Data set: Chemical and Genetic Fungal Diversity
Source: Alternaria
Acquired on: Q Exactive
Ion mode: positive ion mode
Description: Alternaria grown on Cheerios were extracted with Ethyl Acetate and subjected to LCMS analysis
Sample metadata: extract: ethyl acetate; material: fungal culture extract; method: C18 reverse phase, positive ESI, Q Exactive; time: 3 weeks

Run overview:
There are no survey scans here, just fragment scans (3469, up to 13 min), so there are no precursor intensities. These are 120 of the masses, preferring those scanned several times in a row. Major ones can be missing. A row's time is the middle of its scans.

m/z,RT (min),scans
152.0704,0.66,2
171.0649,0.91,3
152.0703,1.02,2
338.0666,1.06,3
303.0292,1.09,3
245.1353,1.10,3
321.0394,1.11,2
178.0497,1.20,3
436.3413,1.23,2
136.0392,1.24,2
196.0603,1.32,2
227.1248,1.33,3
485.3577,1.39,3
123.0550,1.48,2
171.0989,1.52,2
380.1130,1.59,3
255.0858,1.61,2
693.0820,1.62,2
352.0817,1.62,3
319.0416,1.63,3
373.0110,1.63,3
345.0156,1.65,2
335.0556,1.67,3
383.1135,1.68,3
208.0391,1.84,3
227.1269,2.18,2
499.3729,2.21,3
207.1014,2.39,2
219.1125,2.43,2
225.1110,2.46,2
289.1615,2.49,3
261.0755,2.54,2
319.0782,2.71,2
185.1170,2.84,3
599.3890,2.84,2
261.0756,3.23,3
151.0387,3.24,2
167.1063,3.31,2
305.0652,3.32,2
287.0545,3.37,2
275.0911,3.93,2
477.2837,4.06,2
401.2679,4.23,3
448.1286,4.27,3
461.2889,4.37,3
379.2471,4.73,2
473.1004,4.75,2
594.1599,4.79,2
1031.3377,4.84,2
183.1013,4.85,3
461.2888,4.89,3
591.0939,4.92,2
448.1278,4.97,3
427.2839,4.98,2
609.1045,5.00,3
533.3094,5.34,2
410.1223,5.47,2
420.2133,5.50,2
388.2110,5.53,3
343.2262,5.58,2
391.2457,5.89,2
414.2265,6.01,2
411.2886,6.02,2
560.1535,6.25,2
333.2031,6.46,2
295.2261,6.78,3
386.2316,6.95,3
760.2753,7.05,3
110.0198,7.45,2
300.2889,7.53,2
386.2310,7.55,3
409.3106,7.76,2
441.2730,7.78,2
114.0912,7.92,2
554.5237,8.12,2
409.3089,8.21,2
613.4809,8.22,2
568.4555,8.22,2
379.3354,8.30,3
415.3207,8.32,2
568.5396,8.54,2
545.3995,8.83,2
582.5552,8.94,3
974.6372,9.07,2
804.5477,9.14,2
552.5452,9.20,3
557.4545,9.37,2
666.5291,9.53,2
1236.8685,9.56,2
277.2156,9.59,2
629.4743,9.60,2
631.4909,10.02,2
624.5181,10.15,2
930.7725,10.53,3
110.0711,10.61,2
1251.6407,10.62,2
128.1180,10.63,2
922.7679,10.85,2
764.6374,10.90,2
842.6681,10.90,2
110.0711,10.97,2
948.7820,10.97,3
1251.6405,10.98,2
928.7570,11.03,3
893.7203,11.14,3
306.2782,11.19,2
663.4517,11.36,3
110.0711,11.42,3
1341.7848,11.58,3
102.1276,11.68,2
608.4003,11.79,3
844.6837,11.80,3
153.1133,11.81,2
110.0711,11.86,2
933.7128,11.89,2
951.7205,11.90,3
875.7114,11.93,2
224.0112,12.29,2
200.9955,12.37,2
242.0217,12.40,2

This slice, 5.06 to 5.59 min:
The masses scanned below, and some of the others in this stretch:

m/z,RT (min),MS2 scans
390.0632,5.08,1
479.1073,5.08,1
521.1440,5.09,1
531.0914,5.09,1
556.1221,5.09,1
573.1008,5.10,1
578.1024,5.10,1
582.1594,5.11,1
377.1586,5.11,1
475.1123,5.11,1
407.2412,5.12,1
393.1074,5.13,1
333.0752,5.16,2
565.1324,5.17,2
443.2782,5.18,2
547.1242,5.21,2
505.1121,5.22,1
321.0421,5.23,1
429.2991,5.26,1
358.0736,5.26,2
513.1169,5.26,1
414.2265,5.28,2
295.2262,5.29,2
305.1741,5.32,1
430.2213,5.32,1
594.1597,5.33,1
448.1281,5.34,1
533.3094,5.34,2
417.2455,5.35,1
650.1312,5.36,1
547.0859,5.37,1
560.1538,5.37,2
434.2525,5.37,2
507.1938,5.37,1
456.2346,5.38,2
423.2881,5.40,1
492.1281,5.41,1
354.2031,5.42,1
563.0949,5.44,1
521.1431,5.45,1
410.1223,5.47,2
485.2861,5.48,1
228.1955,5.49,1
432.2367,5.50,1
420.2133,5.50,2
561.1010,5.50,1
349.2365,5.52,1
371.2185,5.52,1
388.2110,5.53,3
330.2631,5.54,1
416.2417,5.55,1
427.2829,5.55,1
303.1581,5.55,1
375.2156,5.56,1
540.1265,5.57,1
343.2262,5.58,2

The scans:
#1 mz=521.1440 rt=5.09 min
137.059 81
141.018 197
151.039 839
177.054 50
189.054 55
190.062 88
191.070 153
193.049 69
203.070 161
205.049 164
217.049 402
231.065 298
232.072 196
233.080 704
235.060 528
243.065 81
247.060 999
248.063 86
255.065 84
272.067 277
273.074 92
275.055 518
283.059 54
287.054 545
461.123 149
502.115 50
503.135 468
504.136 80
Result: Ion C28H25O10+, likely [M+H]+ of C28H24O10; structure open. A better scan would help confirm this. Confidence 0.78.
Assigned peaks: 461.123 = C26H21O8+ (C2H4O2 lost); 287.054 = C15H11O6+; 283.059 = C16H11O5+; 275.055 = C14H11O6+; 272.067 = C15H12O5+•; 255.065 = C15H11O4+; 247.060 = C13H11O5+; 243.065 = C14H11O4+; 235.060 = C12H11O5+; 233.080 = C13H13O4+; 232.072 = C13H12O4+•; 231.065 = C13H11O4+; 217.049 = C12H9O4+; 205.049 = C11H9O4+; 203.070 = C12H11O3+; 193.049 = C10H9O4+; 191.070 = C11H11O3+; 189.054 = C11H9O3+; 177.054 = C10H9O3+; 151.039 = C8H7O3+; 141.018 = C6H5O4+; 137.059 = C8H9O2+

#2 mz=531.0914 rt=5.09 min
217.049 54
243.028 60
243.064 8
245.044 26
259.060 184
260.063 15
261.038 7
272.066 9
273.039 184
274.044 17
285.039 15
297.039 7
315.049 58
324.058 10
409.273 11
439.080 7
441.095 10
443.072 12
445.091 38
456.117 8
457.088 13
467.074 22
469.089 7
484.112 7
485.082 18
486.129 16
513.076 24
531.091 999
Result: Ion C28H19O11+, likely [M+H]+ of C28H18O11; structure open. Confidence 0.98.
Assigned peaks: 531.091 = C28H19O11+ (precursor); 467.074 = C27H15O8+ (CH2O2 + H2O lost); 445.091 = C25H17O8+ (C3H2O3 lost); 441.095 = C26H17O7+ (C2H2O4 lost); 315.049 = C16H11O7+; 297.039 = C16H9O6+; 285.039 = C15H9O6+; 273.039 = C14H9O6+; 259.060 = C14H11O5+; 245.044 = C13H9O5+; 243.064 = C14H11O4+; 243.028 = C13H7O5+; 217.049 = C12H9O4+
Structure candidates for C28H18O11 [M+H]+, most likely first: dialtenuisol, COc1cc(O)c2c(=O)oc3c(-c4c(O)cc5c(c4O)c(=O)oc4cc(O)cc(C)c45)c(O)c(O)cc3c2c1: 0.16; other: 0.84

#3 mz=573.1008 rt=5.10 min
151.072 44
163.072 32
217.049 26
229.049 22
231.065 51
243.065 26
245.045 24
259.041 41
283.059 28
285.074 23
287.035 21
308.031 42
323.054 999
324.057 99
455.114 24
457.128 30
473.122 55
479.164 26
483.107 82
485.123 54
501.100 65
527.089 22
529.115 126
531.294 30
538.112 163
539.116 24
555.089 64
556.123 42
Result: Ion C30H21O12+, likely [M+H]+ of C30H20O12; structure open. Confidence 0.84.
Assigned peaks: 485.123 = C28H21O8+ (C2O4 lost); 483.107 = C28H19O8+ (C2H2O4 lost); 473.122 = C27H21O8+ (C3O4 lost); 323.054 = C18H11O6+; 231.065 = C13H11O4+

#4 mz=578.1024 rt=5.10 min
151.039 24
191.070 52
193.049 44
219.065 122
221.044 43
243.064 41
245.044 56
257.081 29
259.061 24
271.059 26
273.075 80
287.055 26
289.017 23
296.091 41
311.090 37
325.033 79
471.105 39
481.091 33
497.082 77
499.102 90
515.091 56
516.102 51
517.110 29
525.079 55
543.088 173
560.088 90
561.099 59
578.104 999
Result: Ion C30H21NNaO10+, likely [M+Na]+ of C30H21NO10; structure open. This ion alone may not settle the call. Confidence 0.83.
Assigned peaks: 578.104 = C30H21NNaO10+ (precursor); 499.102 = C28H19O9+ (C2H2NNaO lost); 497.082 = C26H18NaO9+ (C4H3NO lost); 481.091 = C28H17O8+ (C2H4NNaO2 lost); 325.033 = C17H9O7+; 311.090 = C18H15O5+; 296.091 = C17H14NO4+; 289.017 = C8H10NaO10+; 287.055 = C15H11O6+; 273.075 = C15H13O5+; 271.059 = C15H11O5+; 259.061 = C15H10NNaO2+•; 257.081 = C15H13O4+; 245.044 = C13H9O5+; 243.064 = C14H11O4+; 221.044 = C11H9O5+; 219.065 = C12H11O4+; 193.049 = C10H9O4+; 191.070 = C11H11O3+; 151.039 = C8H7O3+

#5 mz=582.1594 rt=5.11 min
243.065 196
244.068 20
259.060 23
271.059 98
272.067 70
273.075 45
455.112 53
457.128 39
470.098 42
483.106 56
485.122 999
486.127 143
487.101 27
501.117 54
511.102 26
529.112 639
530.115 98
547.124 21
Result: Ion C29H28NO12+, likely [M+NH4]+ of C29H24O12; structure open. Confidence 0.98.
Assigned peaks: 529.112 = C29H21O10+ (2 H2O + NH3 lost); 501.117 = C28H21O9+; 485.122 = C28H21O8+; 483.106 = C28H19O8+; 455.112 = C27H19O7+; 273.075 = C15H13O5+; 271.059 = C15H11O5+; 243.065 = C14H11O4+

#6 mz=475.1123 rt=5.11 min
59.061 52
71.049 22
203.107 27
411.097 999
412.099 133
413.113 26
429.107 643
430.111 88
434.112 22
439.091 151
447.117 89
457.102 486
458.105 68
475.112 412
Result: C15H17F2N8O8+ fits the precursor's mass; [M+H]+ of C15H16F2N8O8. Structure not assigned.
Assigned peaks: 475.112 = C15H17F2N8O8+ (precursor); 457.102 = C15H15F2N8O7+ (H2O lost); 447.117 = C14H17F2N8O7+ (CO lost); 439.091 = C15H13F2N8O6+ (2 H2O lost); 429.107 = C14H15F2N8O6+ (CH2O2 lost); 411.097 = C14H13F2N8O5+ (CH2O2 + H2O lost); 59.061 = C2H7N2+

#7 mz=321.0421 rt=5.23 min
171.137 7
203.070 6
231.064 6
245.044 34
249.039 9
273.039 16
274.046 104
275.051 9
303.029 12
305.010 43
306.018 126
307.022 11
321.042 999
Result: Likely metal adduct ion. Confidence 0.51.

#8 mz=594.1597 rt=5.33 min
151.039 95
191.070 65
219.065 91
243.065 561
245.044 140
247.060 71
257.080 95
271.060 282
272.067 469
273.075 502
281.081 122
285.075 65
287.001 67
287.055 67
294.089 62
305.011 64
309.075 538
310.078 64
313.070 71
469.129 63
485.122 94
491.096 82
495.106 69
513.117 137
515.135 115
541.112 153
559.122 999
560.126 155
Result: Ion C30H28NO12+, likely [M+NH4]+ of C30H24O12; structure open. Confidence 0.81.
Assigned peaks: 559.122 = C30H23O11+ (H2O + NH3 lost); 541.112 = C30H21O10+ (2 H2O + NH3 lost); 513.117 = C29H21O9+; 495.106 = C29H19O8+; 491.096 = C26H19O10+; 485.122 = C28H21O8+; 469.129 = C28H21O7+; 313.070 = C17H13O6+; 309.075 = C18H13O5+; 287.055 = C15H11O6+; 285.075 = C16H13O5+; 281.081 = C17H13O4+; 273.075 = C15H13O5+; 272.067 = C15H12O5+•; 271.060 = C15H11O5+; 257.080 = C15H13O4+; 247.060 = C13H11O5+; 245.044 = C13H9O5+; 243.065 = C14H11O4+; 219.065 = C12H11O4+; 191.070 = C11H11O3+; 151.039 = C8H7O3+

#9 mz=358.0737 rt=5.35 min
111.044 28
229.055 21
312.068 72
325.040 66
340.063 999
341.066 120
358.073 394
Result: Precursor loses H2O to 340.063. Formula candidates: C12H17NNaO10+ 0.59; C18H16NO5S+ 0.41. Top candidate: [M+Na]+ of C12H17NO10. Under C12H17NNaO10+: fragment formulas: 340.063 C12H15NNaO9+, 312.068 C11H15NNaO8+.

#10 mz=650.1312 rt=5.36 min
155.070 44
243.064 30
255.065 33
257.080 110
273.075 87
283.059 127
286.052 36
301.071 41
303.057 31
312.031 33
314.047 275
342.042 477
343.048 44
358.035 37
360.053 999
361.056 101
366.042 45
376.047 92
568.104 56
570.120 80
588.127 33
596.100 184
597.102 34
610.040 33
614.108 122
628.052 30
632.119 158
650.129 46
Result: Precursor loses H2O to 632.119, 3 H2O to 596.100.

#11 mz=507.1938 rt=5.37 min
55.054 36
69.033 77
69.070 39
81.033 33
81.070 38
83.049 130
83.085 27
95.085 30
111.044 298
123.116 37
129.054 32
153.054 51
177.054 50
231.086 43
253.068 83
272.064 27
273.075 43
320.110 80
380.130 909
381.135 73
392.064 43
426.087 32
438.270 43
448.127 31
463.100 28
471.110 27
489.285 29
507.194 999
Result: By mass alone: 153.054 C8H9O3+, 111.044 C6H7O2+, 83.049 C5H7O+, 69.033 C4H5O+. Formula candidates: C28H31N2O5S+ 0.22.

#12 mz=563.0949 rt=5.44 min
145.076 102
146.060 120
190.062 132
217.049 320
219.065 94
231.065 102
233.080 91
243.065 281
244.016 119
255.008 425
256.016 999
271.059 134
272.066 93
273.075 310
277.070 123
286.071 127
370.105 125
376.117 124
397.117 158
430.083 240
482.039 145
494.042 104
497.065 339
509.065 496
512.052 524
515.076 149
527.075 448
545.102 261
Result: Precursor loses 2 H2O to 527.075. By mass alone: 145.076 C9H9N2+.

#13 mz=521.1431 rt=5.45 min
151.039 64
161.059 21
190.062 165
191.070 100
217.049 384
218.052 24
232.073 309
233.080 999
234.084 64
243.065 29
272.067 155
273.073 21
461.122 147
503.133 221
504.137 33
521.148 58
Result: Ion C28H25O10+, likely [M+H]+ of C28H24O10; structure open. Confidence 0.87.
Assigned peaks: 521.148 = C28H25O10+ (precursor); 503.133 = C28H23O9+ (H2O lost); 461.122 = C26H21O8+ (C2H4O2 lost); 272.067 = C15H12O5+•; 233.080 = C13H13O4+; 232.073 = C13H12O4+•; 217.049 = C12H9O4+; 191.070 = C11H11O3+; 190.062 = C11H10O3+•; 151.039 = C8H7O3+

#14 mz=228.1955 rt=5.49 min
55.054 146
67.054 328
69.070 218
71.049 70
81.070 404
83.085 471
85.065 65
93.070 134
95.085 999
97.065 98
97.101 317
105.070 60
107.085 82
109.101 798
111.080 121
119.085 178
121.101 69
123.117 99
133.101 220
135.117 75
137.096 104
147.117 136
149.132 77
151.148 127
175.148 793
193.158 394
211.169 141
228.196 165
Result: Ion formula C13H26NO2+; adduct and structure open. Confidence 1.00. Class: Fatty Acyls.
Assigned peaks: 228.196 = C13H26NO2+ (precursor); 211.169 = C13H23O2+ (NH3 lost); 193.158 = C13H21O+ (H2O + NH3 lost); 175.148 = C13H19+ (2 H2O + NH3 lost); 151.148 = C11H19+ (C2H7NO2 lost); 149.132 = C11H17+; 147.117 = C11H15+; 135.117 = C10H15+; 133.101 = C10H13+; 123.117 = C9H15+; 121.101 = C9H13+; 119.085 = C9H11+; 111.080 = C7H11O+; 109.101 = C8H13+; 107.085 = C8H11+; 105.070 = C8H9+; 97.101 = C7H13+; 97.065 = C6H9O+; 95.085 = C7H11+; 93.070 = C7H9+; 85.065 = C5H9O+; 83.085 = C6H11+; 81.070 = C6H9+; 71.049 = C4H7O+; 69.070 = C5H9+; 67.054 = C5H7+; 55.054 = C4H7+

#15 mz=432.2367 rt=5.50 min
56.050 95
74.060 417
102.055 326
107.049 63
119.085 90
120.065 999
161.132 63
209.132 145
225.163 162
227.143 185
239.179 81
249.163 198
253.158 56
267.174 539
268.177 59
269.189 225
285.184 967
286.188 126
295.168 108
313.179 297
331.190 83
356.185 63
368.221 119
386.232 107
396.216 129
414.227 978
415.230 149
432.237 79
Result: Ion C24H34NO6+, likely [M+H]+ of C24H33NO6; structure open. Confidence 0.70.
Assigned peaks: 432.237 = C24H34NO6+ (precursor); 414.227 = C24H32NO5+ (H2O lost); 396.216 = C24H30NO4+ (2 H2O lost); 386.232 = C23H32NO4+ (CH2O2 lost); 368.221 = C23H30NO3+ (CH2O2 + H2O lost); 356.185 = C21H26NO4+ (C3H8O2 lost); 331.190 = C20H27O4+; 313.179 = C20H25O3+; 295.168 = C20H23O2+; 285.184 = C19H25O2+; 269.189 = C19H25O+; 267.174 = C19H23O+; 253.158 = C18H21O+; 249.163 = C19H21+; 239.179 = C18H23+; 227.143 = C16H19O+; 225.163 = C17H21+; 209.132 = C16H17+; 161.132 = C12H17+; 120.065 = C4H10NO3+; 119.085 = C9H11+; 107.049 = C7H7O+; 102.055 = C4H8NO2+; 74.060 = C3H8NO+; 56.050 = C3H6N+

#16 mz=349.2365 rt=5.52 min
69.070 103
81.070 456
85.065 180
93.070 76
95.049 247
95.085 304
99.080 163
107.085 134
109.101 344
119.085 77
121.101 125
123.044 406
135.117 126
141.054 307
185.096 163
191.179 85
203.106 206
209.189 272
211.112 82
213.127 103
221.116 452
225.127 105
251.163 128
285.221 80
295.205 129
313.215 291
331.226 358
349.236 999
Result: Ion formula C21H33O4+; adduct and structure open. Confidence 1.00. Class: Prenol lipids.
Assigned peaks: 349.236 = C21H33O4+ (precursor); 331.226 = C21H31O3+ (H2O lost); 313.215 = C21H29O2+ (2 H2O lost); 295.205 = C21H27O+ (3 H2O lost); 285.221 = C20H29O+ (CH2O2 + H2O lost); 251.163 = C15H23O3+ (C6H10O lost); 221.116 = C13H17O3+; 209.189 = C14H25O+; 203.106 = C13H15O2+; 191.179 = C14H23+; 185.096 = C13H13O+; 141.054 = C7H9O3+; 135.117 = C10H15+; 123.044 = C7H7O2+; 121.101 = C9H13+; 119.085 = C9H11+; 109.101 = C8H13+; 107.085 = C8H11+; 99.080 = C6H11O+; 95.085 = C7H11+; 95.049 = C6H7O+; 93.070 = C7H9+; 85.065 = C5H9O+; 81.070 = C6H9+; 69.070 = C5H9+

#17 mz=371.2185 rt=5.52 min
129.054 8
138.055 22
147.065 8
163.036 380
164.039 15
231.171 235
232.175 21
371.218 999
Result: Ion C21H32NaO4+, likely [M+Na]+ of C21H32O4; structure open. Confidence 0.91.
Assigned peaks: 371.218 = C21H32NaO4+ (precursor); 231.171 = C14H24NaO+; 163.036 = C7H8NaO3+
Structure candidates for C21H32O4 [M+Na]+, most likely first: ACTG toxin B, CC(C)=CCC=C(C)C1CCC(C)(O)C1CC1=C(O)CCC(O)C1=O: 0.06; CC(C)=CCCC(C)C1(O)CCC2(C)OC3=C(CC21)C(=O)C(O)CC3: 0.06; Tricycloalternarene I, CC(C)=CCCC(C)(O)C1CCC2(C)OC3=C(CC12)C(=O)C(O)CC3: 0.04; other: 0.84

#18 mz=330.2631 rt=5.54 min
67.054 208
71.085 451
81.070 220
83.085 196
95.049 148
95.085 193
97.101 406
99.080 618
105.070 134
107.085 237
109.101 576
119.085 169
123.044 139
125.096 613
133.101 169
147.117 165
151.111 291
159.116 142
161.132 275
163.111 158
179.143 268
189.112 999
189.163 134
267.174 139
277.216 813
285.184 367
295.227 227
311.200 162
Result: Ion C18H36NO4+, likely [M+NH4]+ of C18H32O4; structure open. Confidence 0.95. Class: Fatty Acyls.
Assigned peaks: 295.227 = C18H31O3+ (H2O + NH3 lost); 277.216 = C18H29O2+ (2 H2O + NH3 lost); 189.112 = C9H17O4+; 179.143 = C12H19O+; 163.111 = C11H15O+; 161.132 = C12H17+; 159.116 = C12H15+; 151.111 = C10H15O+; 147.117 = C11H15+; 133.101 = C10H13+; 125.096 = C8H13O+; 123.044 = C7H7O2+; 119.085 = C9H11+; 109.101 = C8H13+; 107.085 = C8H11+; 105.070 = C8H9+; 99.080 = C6H11O+; 97.101 = C7H13+; 95.085 = C7H11+; 95.049 = C6H7O+; 83.085 = C6H11+; 81.070 = C6H9+; 71.085 = C5H11+; 67.054 = C5H7+

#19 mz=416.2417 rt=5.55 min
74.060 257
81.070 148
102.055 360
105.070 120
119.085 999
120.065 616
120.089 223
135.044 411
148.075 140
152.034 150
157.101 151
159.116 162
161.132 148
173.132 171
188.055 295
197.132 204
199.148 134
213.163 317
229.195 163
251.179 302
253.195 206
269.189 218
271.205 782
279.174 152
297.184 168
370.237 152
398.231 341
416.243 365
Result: Ion C24H34NO5+, likely [M+H]+ of C24H33NO5; structure open. Confidence 0.90.
Assigned peaks: 416.243 = C24H34NO5+ (precursor); 398.231 = C24H32NO4+ (H2O lost); 370.237 = C23H32NO3+ (CH2O2 lost); 297.184 = C20H25O2+; 279.174 = C20H23O+; 271.205 = C19H27O+; 269.189 = C19H25O+; 253.195 = C19H25+; 251.179 = C19H23+; 229.195 = C17H25+; 213.163 = C16H21+; 199.148 = C15H19+; 197.132 = C15H17+; 188.055 = C7H10NO5+; 173.132 = C13H17+; 161.132 = C12H17+; 159.116 = C12H15+; 157.101 = C12H13+; 152.034 = C7H6NO3+; 148.075 = C9H10NO+; 135.044 = C8H7O2+; 120.065 = C4H10NO3+; 119.085 = C9H11+; 105.070 = C8H9+; 102.055 = C4H8NO2+; 81.070 = C6H9+; 74.060 = C3H8NO+

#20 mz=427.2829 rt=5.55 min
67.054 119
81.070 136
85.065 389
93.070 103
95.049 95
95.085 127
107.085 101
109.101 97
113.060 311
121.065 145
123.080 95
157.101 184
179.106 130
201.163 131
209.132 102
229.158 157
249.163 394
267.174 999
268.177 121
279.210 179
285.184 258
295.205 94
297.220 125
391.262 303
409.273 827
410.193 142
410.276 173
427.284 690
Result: Ion formula C27H39O4+; adduct and structure open. Confidence 0.99. Class: Steroids and steroid derivatives.
Assigned peaks: 427.284 = C27H39O4+ (precursor); 409.273 = C27H37O3+ (H2O lost); 391.262 = C27H35O2+ (2 H2O lost); 297.220 = C21H29O+; 295.205 = C21H27O+; 285.184 = C19H25O2+; 279.210 = C21H27+; 267.174 = C19H23O+; 249.163 = C19H21+; 229.158 = C16H21O+; 209.132 = C16H17+; 201.163 = C15H21+; 179.106 = C11H15O2+; 157.101 = C12H13+; 123.080 = C8H11O+; 121.065 = C8H9O+; 113.060 = C6H9O2+; 109.101 = C8H13+; 107.085 = C8H11+; 95.085 = C7H11+; 95.049 = C6H7O+; 93.070 = C7H9+; 85.065 = C5H9O+; 81.070 = C6H9+; 67.054 = C5H7+

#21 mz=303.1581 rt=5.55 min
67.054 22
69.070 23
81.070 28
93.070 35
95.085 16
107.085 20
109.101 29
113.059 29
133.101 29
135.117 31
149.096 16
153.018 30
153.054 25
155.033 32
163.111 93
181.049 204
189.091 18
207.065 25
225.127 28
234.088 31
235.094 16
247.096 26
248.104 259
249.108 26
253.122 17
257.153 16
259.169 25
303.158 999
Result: Ion formula C18H23O4+; adduct and structure open. Confidence 0.99.
Assigned peaks: 303.158 = C18H23O4+ (precursor); 259.169 = C17H23O2+ (CO2 lost); 257.153 = C17H21O2+ (CH2O2 lost); 253.122 = C17H17O2+; 248.104 = C14H16O4+•; 247.096 = C14H15O4+ (C4H8 lost); 234.088 = C13H14O4+•; 225.127 = C16H17O+ (C2H6O3 lost); 207.065 = C11H11O4+ (C7H12 lost); 189.091 = C12H13O2+; 181.049 = C9H9O4+; 163.111 = C11H15O+; 155.033 = C7H7O4+; 153.054 = C8H9O3+; 153.018 = C7H5O4+; 149.096 = C10H13O+; 135.117 = C10H15+; 133.101 = C10H13+; 113.059 = C6H9O2+; 109.101 = C8H13+; 107.085 = C8H11+; 95.085 = C7H11+; 93.070 = C7H9+; 81.070 = C6H9+; 69.070 = C5H9+; 67.054 = C5H7+

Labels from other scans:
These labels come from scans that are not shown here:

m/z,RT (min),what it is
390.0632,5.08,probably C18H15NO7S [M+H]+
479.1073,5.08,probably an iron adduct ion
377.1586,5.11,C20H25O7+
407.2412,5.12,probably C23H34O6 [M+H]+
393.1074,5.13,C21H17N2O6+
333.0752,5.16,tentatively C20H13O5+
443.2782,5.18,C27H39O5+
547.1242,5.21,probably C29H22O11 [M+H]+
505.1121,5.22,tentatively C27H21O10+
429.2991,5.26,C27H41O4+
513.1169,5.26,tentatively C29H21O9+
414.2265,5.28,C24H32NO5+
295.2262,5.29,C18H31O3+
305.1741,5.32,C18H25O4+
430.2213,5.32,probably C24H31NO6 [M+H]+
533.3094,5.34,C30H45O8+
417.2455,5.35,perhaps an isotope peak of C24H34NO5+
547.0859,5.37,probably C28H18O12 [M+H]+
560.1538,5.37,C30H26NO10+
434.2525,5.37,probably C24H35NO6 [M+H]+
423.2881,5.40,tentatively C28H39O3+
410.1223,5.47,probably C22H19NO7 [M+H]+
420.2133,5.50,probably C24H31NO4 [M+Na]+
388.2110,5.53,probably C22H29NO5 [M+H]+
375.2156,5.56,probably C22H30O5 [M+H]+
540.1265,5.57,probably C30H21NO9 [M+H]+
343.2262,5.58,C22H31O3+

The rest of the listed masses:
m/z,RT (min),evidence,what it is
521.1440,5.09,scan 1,probably C28H24O10 [M+H]+
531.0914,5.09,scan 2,probably C28H18O11 [M+H]+
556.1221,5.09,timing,probably [M+H]+ of the molecule that gives 578.1024 (C30H21NO10)
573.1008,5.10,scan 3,probably C30H20O12 [M+H]+
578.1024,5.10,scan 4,probably C30H21NO10 [M+Na]+
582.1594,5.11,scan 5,probably C29H24O12 [M+NH4]+
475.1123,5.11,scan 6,probably C15H16F2N8O8 [M+H]+
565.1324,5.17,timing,probably [M+H]+ of the molecule that gives 582.1594 (C29H24O12)
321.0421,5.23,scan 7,probably a metal adduct ion
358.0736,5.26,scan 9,not assigned
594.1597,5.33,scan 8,probably C30H24O12 [M+NH4]+
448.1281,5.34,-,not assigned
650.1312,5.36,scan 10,not assigned
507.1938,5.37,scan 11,not assigned
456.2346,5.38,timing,probably [M+Na]+ of the molecule that gives 434.2525 (C24H35NO6)
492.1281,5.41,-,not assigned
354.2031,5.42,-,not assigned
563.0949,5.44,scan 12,not assigned
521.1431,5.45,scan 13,probably C28H24O10 [M+H]+
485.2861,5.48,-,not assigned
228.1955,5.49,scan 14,C13H26NO2+
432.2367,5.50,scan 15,probably C24H33NO6 [M+H]+
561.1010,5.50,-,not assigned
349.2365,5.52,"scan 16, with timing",probably [M+H]+ of the molecule that gives 371.2185 (C21H32O4)
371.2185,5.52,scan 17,probably C21H32O4 [M+Na]+
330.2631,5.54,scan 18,probably C18H32O4 [M+NH4]+
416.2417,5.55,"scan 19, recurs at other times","probably C24H33NO5 [M+H]+ (perhaps background, or a peak's tail)"
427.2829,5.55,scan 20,C27H39O4+
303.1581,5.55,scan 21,C18H23O4+

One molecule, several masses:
- At 5.10 min, 2 masses probably come from one molecule, C30H21NO10: 578.1024 [M+Na]+ and 556.1221 [M+H]+.
- At 5.11 min, 2 masses probably come from one molecule, C29H24O12: 582.1594 [M+NH4]+ and 565.1324 [M+H]+.
- At 5.37 min, 2 masses probably come from one molecule, C24H35NO6: 434.2525 [M+H]+ and 456.2346 [M+Na]+.
- At 5.52 min, 2 masses probably come from one molecule, C21H32O4: 371.2185 [M+Na]+ and 349.2365 [M+H]+.